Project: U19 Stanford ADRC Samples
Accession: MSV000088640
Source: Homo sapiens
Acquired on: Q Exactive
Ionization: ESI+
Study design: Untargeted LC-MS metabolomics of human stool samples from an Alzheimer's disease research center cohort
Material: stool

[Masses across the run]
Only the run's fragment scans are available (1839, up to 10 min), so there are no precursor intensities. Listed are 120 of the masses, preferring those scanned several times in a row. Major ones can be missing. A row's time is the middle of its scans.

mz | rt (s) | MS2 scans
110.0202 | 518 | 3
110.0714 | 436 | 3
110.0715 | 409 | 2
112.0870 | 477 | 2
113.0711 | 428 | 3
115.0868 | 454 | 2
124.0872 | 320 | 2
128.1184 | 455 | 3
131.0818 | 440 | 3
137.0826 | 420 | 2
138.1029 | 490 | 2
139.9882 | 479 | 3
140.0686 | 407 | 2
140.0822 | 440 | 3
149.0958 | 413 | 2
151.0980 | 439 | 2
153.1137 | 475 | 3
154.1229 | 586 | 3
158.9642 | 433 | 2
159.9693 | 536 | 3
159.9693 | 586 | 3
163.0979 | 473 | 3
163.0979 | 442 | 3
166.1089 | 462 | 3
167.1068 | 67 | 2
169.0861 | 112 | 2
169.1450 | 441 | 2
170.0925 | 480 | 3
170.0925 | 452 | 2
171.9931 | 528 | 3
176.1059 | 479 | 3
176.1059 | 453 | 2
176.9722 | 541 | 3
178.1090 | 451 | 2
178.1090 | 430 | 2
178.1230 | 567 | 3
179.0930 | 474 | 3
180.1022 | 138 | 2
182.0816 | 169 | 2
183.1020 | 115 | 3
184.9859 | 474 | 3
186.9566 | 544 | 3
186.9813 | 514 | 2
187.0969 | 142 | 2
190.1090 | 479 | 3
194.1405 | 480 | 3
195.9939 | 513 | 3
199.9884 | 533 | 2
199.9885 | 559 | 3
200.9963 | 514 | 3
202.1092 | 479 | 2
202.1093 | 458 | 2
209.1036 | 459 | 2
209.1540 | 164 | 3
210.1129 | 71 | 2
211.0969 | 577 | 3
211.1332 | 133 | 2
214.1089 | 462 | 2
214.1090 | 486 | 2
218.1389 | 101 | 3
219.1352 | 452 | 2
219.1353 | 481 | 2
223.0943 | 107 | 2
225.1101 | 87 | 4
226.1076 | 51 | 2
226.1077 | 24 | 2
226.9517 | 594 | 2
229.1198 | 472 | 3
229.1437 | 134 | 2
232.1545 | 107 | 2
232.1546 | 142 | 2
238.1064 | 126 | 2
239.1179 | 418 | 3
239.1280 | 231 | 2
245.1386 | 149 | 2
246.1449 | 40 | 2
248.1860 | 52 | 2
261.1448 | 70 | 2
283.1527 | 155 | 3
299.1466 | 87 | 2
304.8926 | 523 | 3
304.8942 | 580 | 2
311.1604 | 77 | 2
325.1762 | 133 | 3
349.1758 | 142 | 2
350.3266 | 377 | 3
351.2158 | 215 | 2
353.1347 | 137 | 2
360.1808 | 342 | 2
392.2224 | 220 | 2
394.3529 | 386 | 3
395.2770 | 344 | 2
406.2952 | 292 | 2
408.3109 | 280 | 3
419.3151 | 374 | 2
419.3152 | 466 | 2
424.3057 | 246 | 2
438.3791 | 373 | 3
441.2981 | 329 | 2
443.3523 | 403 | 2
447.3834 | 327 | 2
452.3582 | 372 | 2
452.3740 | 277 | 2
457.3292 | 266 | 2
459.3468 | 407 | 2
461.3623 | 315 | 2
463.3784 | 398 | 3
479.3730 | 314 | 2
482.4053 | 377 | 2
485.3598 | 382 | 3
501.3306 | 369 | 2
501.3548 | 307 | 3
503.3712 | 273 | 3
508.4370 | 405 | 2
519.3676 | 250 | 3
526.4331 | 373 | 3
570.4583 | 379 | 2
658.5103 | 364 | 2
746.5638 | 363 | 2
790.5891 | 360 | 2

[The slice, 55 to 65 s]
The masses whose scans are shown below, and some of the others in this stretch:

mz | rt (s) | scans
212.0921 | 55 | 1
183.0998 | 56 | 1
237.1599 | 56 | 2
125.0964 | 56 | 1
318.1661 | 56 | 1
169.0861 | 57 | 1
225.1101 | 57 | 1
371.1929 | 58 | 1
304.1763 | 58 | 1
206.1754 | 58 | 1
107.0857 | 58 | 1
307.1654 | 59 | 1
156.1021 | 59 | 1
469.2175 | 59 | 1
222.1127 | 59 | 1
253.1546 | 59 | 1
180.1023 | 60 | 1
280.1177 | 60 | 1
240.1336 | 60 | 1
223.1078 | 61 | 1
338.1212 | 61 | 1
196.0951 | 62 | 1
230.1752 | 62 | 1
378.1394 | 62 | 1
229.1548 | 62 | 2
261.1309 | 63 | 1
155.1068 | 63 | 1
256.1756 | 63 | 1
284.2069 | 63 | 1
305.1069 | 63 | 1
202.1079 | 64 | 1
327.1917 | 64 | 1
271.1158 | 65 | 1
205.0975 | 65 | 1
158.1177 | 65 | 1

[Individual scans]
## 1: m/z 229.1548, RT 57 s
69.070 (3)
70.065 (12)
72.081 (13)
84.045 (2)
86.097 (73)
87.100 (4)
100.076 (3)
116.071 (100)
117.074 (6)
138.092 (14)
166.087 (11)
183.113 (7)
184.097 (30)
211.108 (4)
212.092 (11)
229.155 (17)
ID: C11H21N2O3+; most likely C11H20N2O3 as [M+H]+. No structure assigned. Confidence 1.00. Class: Carboxylic acids and derivatives.
Peak formulas, by exact mass: 229.155 = C11H21N2O3+ precursor; 184.097 = C9H14NO3+ (loss of C2H7N); 183.113 = C9H15N2O2+ (loss of C2H6O); 166.087 = C9H12NO2+; 138.092 = C8H12NO+ (loss of C3H9NO2); 116.071 = C5H10NO2+; 86.097 = C5H12N+; 72.081 = C4H10N+; 70.065 = C4H8N+
Possible structures for C11H20N2O3 [M+H]+ (probability): H-Ile-Pro-OH, CCC(C)C(N)C(=O)N1CCCC1C(=O)O 0.09; Leucylproline, CC(C)CC(N)C(=O)N1CCCC1C(=O)O 0.07; 1-[(2S)-2-aminohexanoyl]pyrrolidine-2-carboxylic acid, CCCCC(N)C(=O)N1CCCC1C(=O)O 0.04; other 0.80

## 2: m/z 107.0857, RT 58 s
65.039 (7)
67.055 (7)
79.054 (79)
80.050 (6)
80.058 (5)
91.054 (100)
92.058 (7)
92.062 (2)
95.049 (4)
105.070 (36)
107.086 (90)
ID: Ion formula C8H11+; adduct and structure open. Confidence 1.00.
Peak formulas, by exact mass: 107.086 = C8H11+ precursor; 91.054 = C7H7+ (loss of CH4); 79.054 = C6H7+ (loss of C2H4); 67.055 = C5H7+ (loss of C3H4); 65.039 = C5H5+ (loss of C3H6)

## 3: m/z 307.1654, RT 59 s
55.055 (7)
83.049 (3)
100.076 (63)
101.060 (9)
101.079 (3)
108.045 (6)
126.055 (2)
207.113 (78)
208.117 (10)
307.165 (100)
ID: Best ion formula, uncertain: C16H23N2O4+. This ion alone may not settle the call. Confidence 0.79.
Peak formulas, by exact mass: 307.165 = C16H23N2O4+ precursor; 207.113 = C11H15N2O2+; 108.045 = C6H6NO+; 101.060 = C5H9O2+; 100.076 = C5H10NO+; 55.055 = C4H7+

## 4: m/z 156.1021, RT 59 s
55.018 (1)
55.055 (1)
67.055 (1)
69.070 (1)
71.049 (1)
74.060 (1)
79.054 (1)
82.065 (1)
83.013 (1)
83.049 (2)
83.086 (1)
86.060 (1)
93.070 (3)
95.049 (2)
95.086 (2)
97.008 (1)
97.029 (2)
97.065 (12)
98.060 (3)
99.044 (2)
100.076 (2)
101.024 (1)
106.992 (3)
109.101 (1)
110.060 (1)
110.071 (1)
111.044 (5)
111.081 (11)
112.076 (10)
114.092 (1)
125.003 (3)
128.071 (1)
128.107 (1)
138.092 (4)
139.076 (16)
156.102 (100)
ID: Ion formula C8H14NO2+; adduct and structure open. Confidence 0.94.
Peak formulas, by exact mass: 156.102 = C8H14NO2+ precursor; 139.076 = C8H11O2+ (loss of NH3); 138.092 = C8H12NO+ (loss of H2O); 128.107 = C7H14NO+ (loss of CO); 128.071 = C6H10NO2+ (loss of C2H4); 114.092 = C6H12NO+ (loss of C2H2O); 112.076 = C6H10NO+ (loss of C2H4O); 111.081 = C7H11O+ (loss of CH3NO); 111.044 = C6H7O2+ (loss of C2H7N); 110.060 = C6H8NO+ (loss of C2H6O); 100.076 = C5H10NO+ (loss of C3H4O); 99.044 = C5H7O2+ (loss of C3H7N); 98.060 = C5H8NO+ (loss of C3H6O); 97.065 = C6H9O+ (loss of C2H5NO); 97.029 = C5H5O2+ (loss of C3H9N); 95.086 = C7H11+ (loss of CH3NO2); 95.049 = C6H7O+ (loss of C2H7NO); 93.070 = C7H9+ (loss of CH5NO2); 86.060 = C4H8NO+ (loss of C4H6O); 83.086 = C6H11+ (loss of C2H3NO2); 83.049 = C5H7O+ (loss of C3H7NO); 83.013 = C4H3O2+ (loss of C4H11N); 82.065 = C5H8N+ (loss of C3H6O2); 79.054 = C6H7+ (loss of C2H7NO2); 74.060 = C3H8NO+ (loss of C5H6O); 71.049 = C4H7O+ (loss of C4H7NO); 69.070 = C5H9+ (loss of C3H5NO2); 67.055 = C5H7+ (loss of C3H7NO2); 55.055 = C4H7+; 55.018 = C3H3O+

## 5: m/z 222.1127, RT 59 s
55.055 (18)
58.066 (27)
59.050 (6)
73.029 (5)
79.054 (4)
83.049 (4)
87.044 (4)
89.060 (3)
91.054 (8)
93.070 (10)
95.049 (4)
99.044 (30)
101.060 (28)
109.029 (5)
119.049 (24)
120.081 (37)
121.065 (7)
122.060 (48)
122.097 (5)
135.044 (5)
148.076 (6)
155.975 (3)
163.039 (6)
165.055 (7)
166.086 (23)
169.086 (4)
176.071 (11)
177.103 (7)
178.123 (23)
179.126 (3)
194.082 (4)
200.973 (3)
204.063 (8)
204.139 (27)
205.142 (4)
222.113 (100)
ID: Ion formula C12H16NO3+; adduct and structure open. Confidence 1.00.
Peak formulas, by exact mass: 222.113 = C12H16NO3+ precursor; 194.082 = C10H12NO3+ (loss of C2H4); 178.123 = C11H16NO+ (loss of CO2); 176.071 = C10H10NO2+ (loss of C2H6O); 169.086 = C9H13O3+ (loss of C3H3N); 166.086 = C9H12NO2+ (loss of C3H4O); 165.055 = C9H9O3+ (loss of C3H7N); 163.039 = C9H7O3+ (loss of C3H9N); 148.076 = C9H10NO+ (loss of C3H6O2); 135.044 = C8H7O2+ (loss of C4H9NO); 122.097 = C8H12N+; 122.060 = C7H8NO+; 121.065 = C8H9O+; 120.081 = C8H10N+; 119.049 = C8H7O+; 109.029 = C6H5O2+; 101.060 = C5H9O2+; 99.044 = C5H7O2+; 95.049 = C6H7O+; 93.070 = C7H9+; 91.054 = C7H7+; 87.044 = C4H7O2+; 83.049 = C5H7O+; 79.054 = C6H7+; 73.029 = C3H5O2+; 59.050 = C3H7O+; 58.066 = C3H8N+; 55.055 = C4H7+

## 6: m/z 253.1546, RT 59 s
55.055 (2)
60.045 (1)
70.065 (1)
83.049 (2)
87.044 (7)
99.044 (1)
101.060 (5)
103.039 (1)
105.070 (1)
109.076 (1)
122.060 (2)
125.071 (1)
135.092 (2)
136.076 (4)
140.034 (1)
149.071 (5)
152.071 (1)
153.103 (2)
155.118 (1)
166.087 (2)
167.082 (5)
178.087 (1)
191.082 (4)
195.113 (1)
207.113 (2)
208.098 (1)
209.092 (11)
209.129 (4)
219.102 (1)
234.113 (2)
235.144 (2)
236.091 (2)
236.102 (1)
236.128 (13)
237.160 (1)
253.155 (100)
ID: Ion formula C13H21N2O3+; adduct and structure open. Confidence 0.90.
Peak formulas, by exact mass: 253.155 = C13H21N2O3+ precursor; 236.128 = C13H18NO3+ (loss of NH3); 235.144 = C13H19N2O2+ (loss of H2O); 209.129 = C11H17N2O2+ (loss of C2H4O); 209.092 = C10H13N2O3+ (loss of C3H8); 208.098 = C11H14NO3+ (loss of C2H7N); 207.113 = C11H15N2O2+ (loss of C2H6O); 195.113 = C10H15N2O2+ (loss of C3H6O); 191.082 = C10H11N2O2+; 178.087 = C10H12NO2+ (loss of C3H9NO); 167.082 = C8H11N2O2+ (loss of C5H10O); 166.087 = C9H12NO2+ (loss of C4H9NO); 155.118 = C8H15N2O+ (loss of C5H6O2); 153.103 = C8H13N2O+; 152.071 = C8H10NO2+; 149.071 = C8H9N2O+; 140.034 = C6H6NO3+; 136.076 = C8H10NO+; 135.092 = C8H11N2+; 125.071 = C6H9N2O+; 122.060 = C7H8NO+; 109.076 = C6H9N2+; 105.070 = C8H9+; 103.039 = C4H7O3+; 101.060 = C5H9O2+; 99.044 = C5H7O2+; 87.044 = C4H7O2+; 83.049 = C5H7O+; 70.065 = C4H8N+; 60.045 = C2H6NO+; 55.055 = C4H7+

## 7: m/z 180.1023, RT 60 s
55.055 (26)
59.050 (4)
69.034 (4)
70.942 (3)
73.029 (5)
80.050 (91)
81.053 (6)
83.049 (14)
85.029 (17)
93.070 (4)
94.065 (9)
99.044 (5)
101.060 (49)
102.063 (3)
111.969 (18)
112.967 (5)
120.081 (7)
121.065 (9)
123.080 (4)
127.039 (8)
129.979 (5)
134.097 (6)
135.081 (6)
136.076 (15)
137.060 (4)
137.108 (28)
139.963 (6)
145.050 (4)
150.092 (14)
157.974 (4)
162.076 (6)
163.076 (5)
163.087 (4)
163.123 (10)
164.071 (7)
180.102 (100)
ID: Ion formula C10H14NO2+; adduct and structure open. Confidence 0.99.
Peak formulas, by exact mass: 180.102 = C10H14NO2+ precursor; 164.071 = C9H10NO2+ (loss of CH4); 163.076 = C10H11O2+ (loss of NH3); 150.092 = C9H12NO+ (loss of CH2O); 137.060 = C8H9O2+ (loss of C2H5N); 136.076 = C8H10NO+ (loss of C2H4O); 135.081 = C9H11O+ (loss of CH3NO); 134.097 = C9H12N+ (loss of CH2O2); 123.080 = C8H11O+ (loss of C2H3NO); 121.065 = C8H9O+ (loss of C2H5NO); 120.081 = C8H10N+ (loss of C2H4O2); 101.060 = C5H9O2+ (loss of C5H5N); 99.044 = C5H7O2+ (loss of C5H7N); 94.065 = C6H8N+ (loss of C4H6O2); 85.029 = C4H5O2+ (loss of C6H9N); 83.049 = C5H7O+ (loss of C5H7NO); 80.050 = C5H6N+; 73.029 = C3H5O2+; 69.034 = C4H5O+; 55.055 = C4H7+

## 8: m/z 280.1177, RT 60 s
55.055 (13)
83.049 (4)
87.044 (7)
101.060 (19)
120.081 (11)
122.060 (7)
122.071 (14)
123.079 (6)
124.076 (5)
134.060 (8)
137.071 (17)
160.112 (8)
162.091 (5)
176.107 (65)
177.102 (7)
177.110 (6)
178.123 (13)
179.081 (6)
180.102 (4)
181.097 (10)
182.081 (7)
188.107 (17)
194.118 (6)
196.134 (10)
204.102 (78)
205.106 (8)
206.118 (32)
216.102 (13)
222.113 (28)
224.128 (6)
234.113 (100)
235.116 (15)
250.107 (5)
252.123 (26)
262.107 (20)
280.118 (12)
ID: Best ion formula, uncertain: C14H18NO5+. Confidence 0.59.
Peak formulas, by exact mass: 280.118 = C14H18NO5+ precursor; 262.107 = C14H16NO4+ (loss of H2O); 252.123 = C13H18NO4+ (loss of CO); 250.107 = C13H16NO4+ (loss of CH2O); 234.113 = C13H16NO3+ (loss of CH2O2); 224.128 = C12H18NO3+ (loss of C2O2); 222.113 = C12H16NO3+ (loss of C2H2O2); 216.102 = C13H14NO2+ (loss of CH2O2 + H2O); 206.118 = C12H16NO2+ (loss of C2H2O3); 204.102 = C12H14NO2+ (loss of C2H4O3); 196.134 = C11H18NO2+ (loss of C3O3); 194.118 = C11H16NO2+ (loss of C3H2O3); 188.107 = C12H14NO+ (loss of C2H4O4); 182.081 = C9H12NO3+ (loss of C5H6O2); 180.102 = C10H14NO2+; 178.123 = C11H16NO+; 176.107 = C11H14NO+; 162.091 = C10H12NO+; 160.112 = C11H14N+; 134.060 = C8H8NO+; 124.076 = C7H10NO+; 122.060 = C7H8NO+; 120.081 = C8H10N+; 101.060 = C5H9O2+; 87.044 = C4H7O2+; 83.049 = C5H7O+; 55.055 = C4H7+

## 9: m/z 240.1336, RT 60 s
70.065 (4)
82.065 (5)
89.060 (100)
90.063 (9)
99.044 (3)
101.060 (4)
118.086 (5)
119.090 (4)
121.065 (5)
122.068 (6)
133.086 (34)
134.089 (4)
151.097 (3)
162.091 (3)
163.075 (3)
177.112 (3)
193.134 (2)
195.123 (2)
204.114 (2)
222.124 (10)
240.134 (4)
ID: Ranked ion formulas (unconfirmed): C11H18N3O3+ 0.66. The first would be C11H17N3O3 as [M+H]+. If C11H18N3O3+: assigned product ions: 222.124 C11H16N3O2+, 121.065 C8H9O+, 118.086 C5H12NO2+, 101.060 C5H9O2+, 82.065 C5H8N+, 70.065 C4H8N+.

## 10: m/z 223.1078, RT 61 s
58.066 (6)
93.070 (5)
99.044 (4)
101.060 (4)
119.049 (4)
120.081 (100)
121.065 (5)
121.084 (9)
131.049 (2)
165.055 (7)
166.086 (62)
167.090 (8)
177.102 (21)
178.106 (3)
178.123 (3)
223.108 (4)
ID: C11H14N2O3, seen as [M+H]+. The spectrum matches Glycyl-L-phenylalanine, O=C(O)C(Cc1ccccc1)NC(=O)CN (MSI level 2). Isomers are not excluded. Belongs to Organic acids and derivatives / Carboxylic acids and derivatives.
Peak formulas, by exact mass: 223.108 = C11H15N2O3+ precursor; 177.102 = C10H13N2O+ (loss of CH2O2); 166.086 = C9H12NO2+ from *NC(Cc1ccccc1)C(=O)O; 165.055 = C9H9O3+ (loss of C2H6N2); 131.049 = C9H7O+ (loss of C2H8N2O2); 121.065 = C8H9O+; 120.081 = C8H10N+ phenylalanine immonium; 119.049 = C8H7O+; 101.060 = C5H9O2+; 93.070 = C7H9+ from *Cc1ccccc1; 58.066 = C3H8N+

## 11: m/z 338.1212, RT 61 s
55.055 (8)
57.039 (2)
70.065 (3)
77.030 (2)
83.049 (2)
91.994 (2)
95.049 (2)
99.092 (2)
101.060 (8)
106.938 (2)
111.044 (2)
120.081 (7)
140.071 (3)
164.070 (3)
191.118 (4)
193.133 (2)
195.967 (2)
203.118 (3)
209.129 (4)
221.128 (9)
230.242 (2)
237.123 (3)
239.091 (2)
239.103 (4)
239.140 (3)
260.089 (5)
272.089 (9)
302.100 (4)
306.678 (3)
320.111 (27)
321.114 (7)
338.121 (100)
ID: Best ion formula, uncertain: C14H21NNaO7+. Confidence 0.58.
Peak formulas, by exact mass: 338.121 = C14H21NNaO7+ precursor; 320.111 = C14H19NNaO6+ (loss of H2O); 260.089 = C12H15NNaO4+ (loss of C2H6O3); 239.091 = C12H15O5+ (loss of C2H6NNaO2); 164.070 = C9H10NO2+; 140.071 = C7H10NO2+; 120.081 = C8H10N+; 111.044 = C6H7O2+; 101.060 = C5H9O2+; 95.049 = C6H7O+; 83.049 = C5H7O+; 70.065 = C4H8N+; 55.055 = C4H7+

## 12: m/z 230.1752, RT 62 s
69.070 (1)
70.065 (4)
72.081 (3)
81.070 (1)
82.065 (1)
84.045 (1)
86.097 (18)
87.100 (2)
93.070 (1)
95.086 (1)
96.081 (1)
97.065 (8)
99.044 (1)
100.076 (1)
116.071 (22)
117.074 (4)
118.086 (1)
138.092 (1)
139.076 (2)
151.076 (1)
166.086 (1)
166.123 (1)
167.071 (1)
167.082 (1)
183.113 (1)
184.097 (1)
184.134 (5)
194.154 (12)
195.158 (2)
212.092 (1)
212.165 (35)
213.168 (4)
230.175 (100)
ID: C12H24NO3+; most likely C12H23NO3 as [M+H]+. No structure assigned. Confidence 0.84.
Peak formulas, by exact mass: 230.175 = C12H24NO3+ precursor; 212.165 = C12H22NO2+ (loss of H2O); 194.154 = C12H20NO+ (loss of 2 H2O); 184.134 = C10H18NO2+ (loss of C2H6O); 116.071 = C5H10NO2+; 97.065 = C6H9O+; 86.097 = C5H12N+; 72.081 = C4H10N+; 70.065 = C4H8N+

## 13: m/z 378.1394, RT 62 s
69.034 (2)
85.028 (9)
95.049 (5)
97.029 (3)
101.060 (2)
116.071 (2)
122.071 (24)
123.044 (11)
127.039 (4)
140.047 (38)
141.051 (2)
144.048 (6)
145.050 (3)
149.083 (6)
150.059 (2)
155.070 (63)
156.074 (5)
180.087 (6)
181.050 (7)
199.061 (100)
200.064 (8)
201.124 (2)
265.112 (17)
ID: Glucosyringic acid, COc1cc(C(=O)O)cc(OC)c1OC1OC(CO)C(O)C(O)C1O or a close isomer (C15H20O10, [M+NH4]+). Confidence 0.92. Class: Tannins.
Peak formulas, by exact mass: 199.061 = C9H11O5+; 181.050 = C9H9O4+; 180.087 = C6H14NO5+; 155.070 = C8H11O3+; 140.047 = C7H8O3+•; 123.044 = C7H7O2+; 95.049 = C6H7O+; 85.028 = C4H5O2+
Possible structures for C15H20O10 [M+NH4]+ (probability): Glucosyringic acid, COc1cc(C(=O)O)cc(OC)c1OC1OC(CO)C(O)C(O)C1O 0.39; Benzoic acid + 1O, 2MeO, O-Hex, COc1cc(C(=O)OC2OC(CO)C(O)C(O)C2O)cc(OC)c1O 0.12; other 0.49

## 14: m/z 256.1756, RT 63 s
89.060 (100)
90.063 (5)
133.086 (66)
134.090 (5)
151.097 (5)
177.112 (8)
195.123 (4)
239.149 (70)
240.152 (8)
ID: [M+NH4]+ of C10H22O6: pentaethylene glycol, OCCOCCOCCOCCOCCO. Confidence 0.91. Class: Organooxygen compounds.
Peak formulas, by exact mass: 239.149 = C10H23O6+ (loss of NH3); 177.112 = C8H17O4+ from *CCOCCOCCOCCO; 151.097 = C6H15O4+ from *OCCOCCOCCO; 133.086 = C6H13O3+ from *CCOCCOCCO; 89.060 = C4H9O2+ from *CCOCCO
Possible structures for C10H22O6 [M+NH4]+ (probability): pentaethylene glycol, OCCOCCOCCOCCOCCO 0.91; other 0.09

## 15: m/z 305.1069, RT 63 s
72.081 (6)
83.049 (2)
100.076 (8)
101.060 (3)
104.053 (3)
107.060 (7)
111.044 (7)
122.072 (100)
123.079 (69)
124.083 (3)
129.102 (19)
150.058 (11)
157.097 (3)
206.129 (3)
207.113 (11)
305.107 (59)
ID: Ion formula C14H17N4O2S+; adduct and structure open. Confidence 0.96. Class: Diazines.
Peak formulas, by exact mass: 305.107 = C14H17N4O2S+ precursor; 207.113 = C11H15N2O2+ (loss of C3H2N2S); 150.058 = C5H12NO2S+; 129.102 = C6H13N2O+; 123.079 = C6H9N3+•; 122.072 = C6H8N3+; 111.044 = C6H7O2+; 107.060 = C6H7N2+; 100.076 = C5H10NO+; 72.081 = C4H10N+
Possible structures for C14H17N4O2S [M]+ (probability): Cc1ncc(C[n+]2csc(CCOC=C=O)c2C)c(N)n1 (in silico) 0.09; CC(=O)Nc1nc(C)ncc1C[n+]1csc(CC=O)c1C (in silico) 0.09; other 0.82

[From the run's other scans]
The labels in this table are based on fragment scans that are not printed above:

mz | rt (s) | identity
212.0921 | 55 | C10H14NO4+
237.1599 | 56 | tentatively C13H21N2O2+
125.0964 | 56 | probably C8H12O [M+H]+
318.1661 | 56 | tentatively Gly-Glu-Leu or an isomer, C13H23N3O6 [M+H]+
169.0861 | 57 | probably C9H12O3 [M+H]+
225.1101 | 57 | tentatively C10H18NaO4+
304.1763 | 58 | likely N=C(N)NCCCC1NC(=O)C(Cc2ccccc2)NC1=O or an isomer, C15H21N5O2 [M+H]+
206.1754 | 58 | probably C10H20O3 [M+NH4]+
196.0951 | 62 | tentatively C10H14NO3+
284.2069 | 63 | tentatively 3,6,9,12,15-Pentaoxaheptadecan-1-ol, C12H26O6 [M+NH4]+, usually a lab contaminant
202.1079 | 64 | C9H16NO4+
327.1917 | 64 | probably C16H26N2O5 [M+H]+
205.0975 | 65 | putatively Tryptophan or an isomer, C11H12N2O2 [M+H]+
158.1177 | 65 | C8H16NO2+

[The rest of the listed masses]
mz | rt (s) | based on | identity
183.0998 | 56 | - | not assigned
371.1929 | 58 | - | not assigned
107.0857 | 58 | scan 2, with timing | probably [M+H-H2O]+ of the molecule that gives 125.0964 (C8H12O)
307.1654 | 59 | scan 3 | tentatively C16H23N2O4+
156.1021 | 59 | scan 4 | C8H14NO2+
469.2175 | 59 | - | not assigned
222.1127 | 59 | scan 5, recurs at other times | C12H16NO3+ (perhaps background, or a peak's tail)
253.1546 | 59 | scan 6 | C13H21N2O3+
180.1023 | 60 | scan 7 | C10H14NO2+
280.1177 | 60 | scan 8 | tentatively C14H18NO5+
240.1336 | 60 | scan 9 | not assigned
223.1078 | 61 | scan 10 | putatively Glycyl-L-phenylalanine, C11H14N2O3 [M+H]+
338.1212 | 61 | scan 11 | tentatively C14H21NNaO7+
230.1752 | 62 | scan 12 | probably C12H23NO3 [M+H]+
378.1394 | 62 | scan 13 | Glucosyringic acid or an isomer, C15H20O10 [M+NH4]+
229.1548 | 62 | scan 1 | probably C11H20N2O3 [M+H]+
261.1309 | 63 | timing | probably [M+Na]+ of the molecule that gives 256.1756 (pentaethylene glycol), usually a lab contaminant
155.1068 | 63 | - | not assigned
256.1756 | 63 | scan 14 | pentaethylene glycol, C10H22O6 [M+NH4]+, usually a lab contaminant
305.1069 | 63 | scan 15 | C14H17N4O2S+
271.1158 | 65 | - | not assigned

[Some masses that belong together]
- At 56 s, 2 masses probably come from one molecule, C8H12O: 125.0964 [M+H]+ and 107.0857 [M+H-H2O]+.
- At 63 s, 2 masses probably come from one molecule, pentaethylene glycol (C10H22O6), usually a lab contaminant: 256.1756 [M+NH4]+ and 261.1309 [M+Na]+.